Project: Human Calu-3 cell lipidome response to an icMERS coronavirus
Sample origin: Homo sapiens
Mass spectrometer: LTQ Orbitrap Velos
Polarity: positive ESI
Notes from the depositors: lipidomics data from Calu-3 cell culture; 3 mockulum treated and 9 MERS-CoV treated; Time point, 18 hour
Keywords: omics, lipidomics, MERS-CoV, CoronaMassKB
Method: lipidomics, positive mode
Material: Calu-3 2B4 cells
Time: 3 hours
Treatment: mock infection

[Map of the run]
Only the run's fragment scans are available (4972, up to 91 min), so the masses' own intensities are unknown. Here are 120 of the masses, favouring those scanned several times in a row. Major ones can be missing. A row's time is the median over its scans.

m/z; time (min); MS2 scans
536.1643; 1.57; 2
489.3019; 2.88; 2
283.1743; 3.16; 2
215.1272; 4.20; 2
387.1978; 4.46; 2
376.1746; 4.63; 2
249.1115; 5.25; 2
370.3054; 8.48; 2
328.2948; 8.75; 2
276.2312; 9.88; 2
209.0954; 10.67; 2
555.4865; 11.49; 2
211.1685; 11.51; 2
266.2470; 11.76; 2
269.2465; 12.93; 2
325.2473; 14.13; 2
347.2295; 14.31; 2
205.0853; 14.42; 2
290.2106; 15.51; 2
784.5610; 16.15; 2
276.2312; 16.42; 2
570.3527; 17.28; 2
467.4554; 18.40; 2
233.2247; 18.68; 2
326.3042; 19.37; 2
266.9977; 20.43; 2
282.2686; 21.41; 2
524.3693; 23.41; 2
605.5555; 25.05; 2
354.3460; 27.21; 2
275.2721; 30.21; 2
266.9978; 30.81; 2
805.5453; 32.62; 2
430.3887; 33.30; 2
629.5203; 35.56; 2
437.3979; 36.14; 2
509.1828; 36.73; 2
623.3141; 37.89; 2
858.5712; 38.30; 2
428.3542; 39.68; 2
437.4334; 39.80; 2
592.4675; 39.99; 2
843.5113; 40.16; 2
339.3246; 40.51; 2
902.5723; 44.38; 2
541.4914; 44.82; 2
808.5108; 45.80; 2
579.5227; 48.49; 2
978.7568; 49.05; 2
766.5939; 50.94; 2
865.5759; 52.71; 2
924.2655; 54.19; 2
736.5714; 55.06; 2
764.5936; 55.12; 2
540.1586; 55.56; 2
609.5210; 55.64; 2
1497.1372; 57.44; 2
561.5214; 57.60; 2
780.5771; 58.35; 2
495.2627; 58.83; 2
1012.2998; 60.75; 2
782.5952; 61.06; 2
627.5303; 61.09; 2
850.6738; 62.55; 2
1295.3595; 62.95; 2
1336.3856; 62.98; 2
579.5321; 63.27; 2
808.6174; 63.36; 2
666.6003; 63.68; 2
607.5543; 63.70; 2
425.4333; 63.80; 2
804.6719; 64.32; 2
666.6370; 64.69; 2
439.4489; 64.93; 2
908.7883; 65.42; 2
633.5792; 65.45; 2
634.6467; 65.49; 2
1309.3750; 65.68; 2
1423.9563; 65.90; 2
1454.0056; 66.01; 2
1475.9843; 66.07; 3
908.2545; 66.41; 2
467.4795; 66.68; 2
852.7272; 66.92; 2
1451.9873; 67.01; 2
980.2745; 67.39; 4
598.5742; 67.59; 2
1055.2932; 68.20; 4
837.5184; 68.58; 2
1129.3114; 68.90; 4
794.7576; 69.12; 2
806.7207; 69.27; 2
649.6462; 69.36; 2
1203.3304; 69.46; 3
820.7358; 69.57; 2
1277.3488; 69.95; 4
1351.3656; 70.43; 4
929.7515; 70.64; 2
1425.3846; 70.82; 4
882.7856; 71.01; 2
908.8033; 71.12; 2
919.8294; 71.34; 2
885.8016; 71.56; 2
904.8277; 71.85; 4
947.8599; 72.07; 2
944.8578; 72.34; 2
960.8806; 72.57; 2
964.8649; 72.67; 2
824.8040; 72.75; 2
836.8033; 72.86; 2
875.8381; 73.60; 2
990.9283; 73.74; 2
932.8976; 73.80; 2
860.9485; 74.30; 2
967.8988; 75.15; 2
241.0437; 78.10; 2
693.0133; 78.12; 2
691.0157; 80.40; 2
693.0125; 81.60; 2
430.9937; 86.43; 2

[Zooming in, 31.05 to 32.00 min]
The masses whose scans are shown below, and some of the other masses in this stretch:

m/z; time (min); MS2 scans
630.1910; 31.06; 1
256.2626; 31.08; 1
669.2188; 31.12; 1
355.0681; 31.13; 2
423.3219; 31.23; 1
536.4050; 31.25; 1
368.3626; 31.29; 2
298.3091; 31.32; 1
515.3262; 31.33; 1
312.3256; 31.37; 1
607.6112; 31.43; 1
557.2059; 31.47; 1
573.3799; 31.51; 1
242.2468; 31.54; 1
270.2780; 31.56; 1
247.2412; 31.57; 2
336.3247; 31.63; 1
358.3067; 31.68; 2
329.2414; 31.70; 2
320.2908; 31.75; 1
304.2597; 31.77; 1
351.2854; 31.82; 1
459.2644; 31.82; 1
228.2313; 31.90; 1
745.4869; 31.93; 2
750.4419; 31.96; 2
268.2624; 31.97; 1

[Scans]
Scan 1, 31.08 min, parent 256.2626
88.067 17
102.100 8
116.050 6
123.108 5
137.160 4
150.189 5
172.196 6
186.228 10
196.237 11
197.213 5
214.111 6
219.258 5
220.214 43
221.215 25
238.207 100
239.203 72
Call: Tentative composition C16H34NO+. This scan alone may not settle the call. Much of the strong signal is not assigned to this ion.

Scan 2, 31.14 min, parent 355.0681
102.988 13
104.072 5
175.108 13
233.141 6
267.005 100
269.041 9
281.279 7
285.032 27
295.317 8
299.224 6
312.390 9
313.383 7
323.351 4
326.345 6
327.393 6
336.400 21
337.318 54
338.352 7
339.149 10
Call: Likely siloxane background ion. This scan alone may not settle the call. Confidence 0.93.

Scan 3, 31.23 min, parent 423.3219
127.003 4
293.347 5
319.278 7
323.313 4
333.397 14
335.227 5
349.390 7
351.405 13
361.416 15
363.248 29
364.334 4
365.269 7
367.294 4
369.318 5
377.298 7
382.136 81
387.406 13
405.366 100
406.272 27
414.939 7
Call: Tentative composition C27H44NaO2+. This ion alone may not settle the call. Much of the strong signal is not assigned to this ion.

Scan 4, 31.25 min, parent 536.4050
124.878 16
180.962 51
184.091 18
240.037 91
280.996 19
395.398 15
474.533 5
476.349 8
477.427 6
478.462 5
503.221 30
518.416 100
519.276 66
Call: Ion formula C28H59NO6P+; adduct and structure open. This scan alone may not settle the call.

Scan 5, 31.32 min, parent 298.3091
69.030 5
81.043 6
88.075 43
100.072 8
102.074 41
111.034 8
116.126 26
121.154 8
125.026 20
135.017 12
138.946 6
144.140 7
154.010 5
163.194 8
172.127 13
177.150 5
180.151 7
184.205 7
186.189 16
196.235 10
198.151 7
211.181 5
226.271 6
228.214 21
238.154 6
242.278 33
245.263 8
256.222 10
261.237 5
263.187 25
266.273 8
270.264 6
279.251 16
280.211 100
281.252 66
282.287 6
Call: Tentative composition C19H40NO+.

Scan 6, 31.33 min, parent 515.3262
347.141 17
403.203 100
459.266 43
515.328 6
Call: Likely formula C31H47O4P ([M+H]+, ion C31H48O4P+). Confidence 0.85.
Peak formulas, by exact mass: 347.141 C19H24O4P+ | 403.203 C23H32O4P+ | 459.266 C27H40O4P+ (loss of C4H8) | 515.328 precursor

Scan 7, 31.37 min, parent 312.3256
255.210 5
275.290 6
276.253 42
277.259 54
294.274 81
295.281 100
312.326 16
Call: Tentative composition C20H42NO+. This scan alone may not settle the call. Much of the strong signal is not assigned to this ion.

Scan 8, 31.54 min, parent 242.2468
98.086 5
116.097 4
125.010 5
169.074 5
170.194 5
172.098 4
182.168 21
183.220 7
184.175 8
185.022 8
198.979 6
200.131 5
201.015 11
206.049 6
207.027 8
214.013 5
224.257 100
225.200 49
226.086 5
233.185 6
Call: Tentative composition C15H32NO+. This scan alone may not settle the call. Much of the strong signal is not assigned to this ion.

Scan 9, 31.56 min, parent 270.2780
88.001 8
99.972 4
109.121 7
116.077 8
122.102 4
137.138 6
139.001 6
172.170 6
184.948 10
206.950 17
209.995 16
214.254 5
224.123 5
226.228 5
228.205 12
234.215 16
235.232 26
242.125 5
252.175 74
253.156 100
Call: Tentative composition C17H36NO+. Much of the strong signal is not assigned to this ion.

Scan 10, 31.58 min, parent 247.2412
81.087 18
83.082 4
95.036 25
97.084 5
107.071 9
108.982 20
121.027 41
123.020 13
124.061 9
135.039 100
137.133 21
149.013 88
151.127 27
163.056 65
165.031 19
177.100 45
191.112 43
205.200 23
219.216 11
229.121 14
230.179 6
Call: Ion formula C18H31+; adduct and structure open. This scan alone may not settle the call. Much of the strong signal is not assigned to this ion.

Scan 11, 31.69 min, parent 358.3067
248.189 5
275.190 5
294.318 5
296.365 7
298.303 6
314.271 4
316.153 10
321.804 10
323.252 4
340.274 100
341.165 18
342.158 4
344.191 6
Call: A weak lead: FA 22:2 amide, C22H41NO, [M+Na]+. This ion alone may not settle the call. Confidence 0.57.

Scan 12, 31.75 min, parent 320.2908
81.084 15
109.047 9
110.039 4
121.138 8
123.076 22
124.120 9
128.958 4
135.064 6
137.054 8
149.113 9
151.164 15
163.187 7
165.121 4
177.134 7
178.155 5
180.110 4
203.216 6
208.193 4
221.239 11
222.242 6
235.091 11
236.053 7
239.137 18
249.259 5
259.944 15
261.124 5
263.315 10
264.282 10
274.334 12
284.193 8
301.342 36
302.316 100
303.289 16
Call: Tentative composition C19H39NNaO+. This ion alone may not settle the call. Much of the strong signal is not assigned to this ion.

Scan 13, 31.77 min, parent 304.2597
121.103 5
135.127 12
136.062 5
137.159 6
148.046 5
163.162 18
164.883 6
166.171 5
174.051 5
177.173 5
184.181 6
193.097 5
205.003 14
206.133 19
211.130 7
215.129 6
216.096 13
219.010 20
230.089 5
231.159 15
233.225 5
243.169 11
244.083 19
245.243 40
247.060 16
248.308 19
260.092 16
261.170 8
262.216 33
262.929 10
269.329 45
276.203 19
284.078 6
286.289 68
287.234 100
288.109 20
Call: Ion formula C18H35NNaO+; adduct and structure open. This ion alone may not settle the call. Much of the strong signal is not assigned to this ion.

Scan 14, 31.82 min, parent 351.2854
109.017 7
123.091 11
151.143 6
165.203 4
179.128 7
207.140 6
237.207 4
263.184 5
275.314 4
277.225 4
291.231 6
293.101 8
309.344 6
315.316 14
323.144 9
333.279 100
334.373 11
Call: Tentative composition C20H40NaO3+. This ion alone may not settle the call.

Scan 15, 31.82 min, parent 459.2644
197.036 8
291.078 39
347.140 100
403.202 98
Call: Tentative composition C27H40O4P+. Confidence 0.54.
Peak formulas, by exact mass: 197.036 C9H10O3P+ | 291.078 C15H16O4P+ | 347.140 C19H24O4P+ | 403.202 C23H32O4P+ (loss of C4H8)

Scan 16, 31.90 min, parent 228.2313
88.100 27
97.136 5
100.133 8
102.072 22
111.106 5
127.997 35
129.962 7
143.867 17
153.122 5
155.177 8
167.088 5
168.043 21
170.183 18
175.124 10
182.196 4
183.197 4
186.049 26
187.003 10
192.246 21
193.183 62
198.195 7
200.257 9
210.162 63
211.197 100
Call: Tentative composition C14H30NO+. Much of the strong signal is not assigned to this ion.

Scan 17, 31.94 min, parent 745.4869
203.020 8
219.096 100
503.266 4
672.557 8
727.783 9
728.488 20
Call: Tentative composition C44H65N4O6+. This ion alone may not settle the call.

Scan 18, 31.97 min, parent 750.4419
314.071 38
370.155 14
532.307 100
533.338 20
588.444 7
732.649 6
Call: Likely formula C44H61N3O6 ([M+Na]+, ion C44H61N3NaO6+). This scan alone may not settle the call. Confidence 0.80.
Peak formulas, by exact mass: 370.155 C23H20N3O2+ | 532.307 C33H42NO5+
Chance of each structure for C44H61N3O6 [M+Na]+: CC(C)(C)c1cc(Cn2c(=O)n(Cc3cc(C(C)(C)C)c(O)c(C(C)(C)C)c3)c(=O)n(Cc3cc(C(C)(C)C)c(O)c(C(C)(C)C)c3)c2=O)ccc1O 17% | none of these 83%

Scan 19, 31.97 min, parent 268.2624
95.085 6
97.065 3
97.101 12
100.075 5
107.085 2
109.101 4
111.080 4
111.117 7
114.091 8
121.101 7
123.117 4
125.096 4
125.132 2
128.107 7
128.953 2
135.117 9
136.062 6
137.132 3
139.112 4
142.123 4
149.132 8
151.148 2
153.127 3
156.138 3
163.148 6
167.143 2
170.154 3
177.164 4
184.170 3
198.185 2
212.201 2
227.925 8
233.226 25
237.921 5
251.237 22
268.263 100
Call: Probably FA 17:1 amide, C17H33NO, as [M+H]+. Confidence 0.81.
Peak formulas, by exact mass: 95.085 C7H11+ | 97.065 C6H9O+ | 97.101 C7H13+ | 100.075 C5H10NO+ | 107.085 C8H11+ | 109.101 C8H13+ | 111.080 C7H11O+ | 111.117 C8H15+ | 114.091 C6H12NO+ | 121.101 C9H13+ | 123.117 C9H15+ | 125.096 C8H13O+ | 125.132 C9H17+ | 128.107 C7H14NO+ | 135.117 C10H15+ | 137.132 C10H17+ | 139.112 C9H15O+ | 142.123 C8H16NO+ | 151.148 C11H19+ | 153.127 C10H17O+ | 156.138 C9H18NO+ | 167.143 C11H19O+ | 170.154 C10H20NO+ (loss of C7H14) | 184.170 C11H22NO+ (loss of C6H12) | 198.185 C12H24NO+ (loss of C5H10) | 212.201 C13H26NO+ (loss of C4H8) | 233.226 C17H29+ (loss of H2O + NH3) | 251.237 C17H31O+ (loss of NH3) | 268.263 precursor

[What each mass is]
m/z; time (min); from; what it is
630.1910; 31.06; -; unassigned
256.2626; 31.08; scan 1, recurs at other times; tentatively C16H34NO+ (the spectrum may be mixed) (perhaps background, or a peak's tail)
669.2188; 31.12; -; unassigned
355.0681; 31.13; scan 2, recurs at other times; probably a siloxane background ion (perhaps background, or a peak's tail)
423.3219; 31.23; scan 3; tentatively C27H44NaO2+ (the spectrum may be mixed)
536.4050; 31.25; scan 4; probably C28H59NO6P+
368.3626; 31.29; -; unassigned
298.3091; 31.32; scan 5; tentatively C19H40NO+
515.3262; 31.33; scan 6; probably C31H47O4P [M+H]+
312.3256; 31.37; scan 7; tentatively C20H42NO+ (the spectrum may be mixed)
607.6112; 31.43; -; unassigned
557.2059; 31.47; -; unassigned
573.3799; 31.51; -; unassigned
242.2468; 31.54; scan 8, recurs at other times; tentatively C15H32NO+ (the spectrum may be mixed) (perhaps background, or a peak's tail)
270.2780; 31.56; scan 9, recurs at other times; tentatively C17H36NO+ (the spectrum may be mixed) (perhaps background, or a peak's tail)
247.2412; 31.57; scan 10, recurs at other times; probably C18H31+ (the spectrum may be mixed) (perhaps background, or a peak's tail)
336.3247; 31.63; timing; probably [M+H]+ of the molecule that gives 358.3067 (tentatively FA 22:2 amide), usually a lab contaminant
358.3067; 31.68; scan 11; tentatively FA 22:2 amide, C22H41NO [M+Na]+, usually a lab contaminant
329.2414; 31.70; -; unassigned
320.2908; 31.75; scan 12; tentatively C19H39NNaO+ (the spectrum may be mixed)
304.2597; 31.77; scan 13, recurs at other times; probably C18H35NNaO+ (the spectrum may be mixed) (perhaps background, or a peak's tail)
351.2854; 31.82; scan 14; tentatively C20H40NaO3+
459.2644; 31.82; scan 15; tentatively C27H40O4P+
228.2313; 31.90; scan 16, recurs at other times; tentatively C14H30NO+ (the spectrum may be mixed) (perhaps background, or a peak's tail)
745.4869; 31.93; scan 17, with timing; probably [M+NH4]+ of the molecule that gives 750.4419 (C44H61N3O6)
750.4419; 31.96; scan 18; probably C44H61N3O6 [M+Na]+
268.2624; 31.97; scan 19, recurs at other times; likely FA 17:1 amide, C17H33NO [M+H]+, usually a lab contaminant (perhaps background, or a peak's tail)

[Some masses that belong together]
- At 31.68 min, 2 masses probably come from one molecule, tentatively FA 22:2 amide (C22H41NO), usually a lab contaminant: 358.3067 [M+Na]+ and 336.3247 [M+H]+.
- At 31.96 min, 2 masses probably come from one molecule, C44H61N3O6: 750.4419 [M+Na]+ and 745.4869 [M+NH4]+.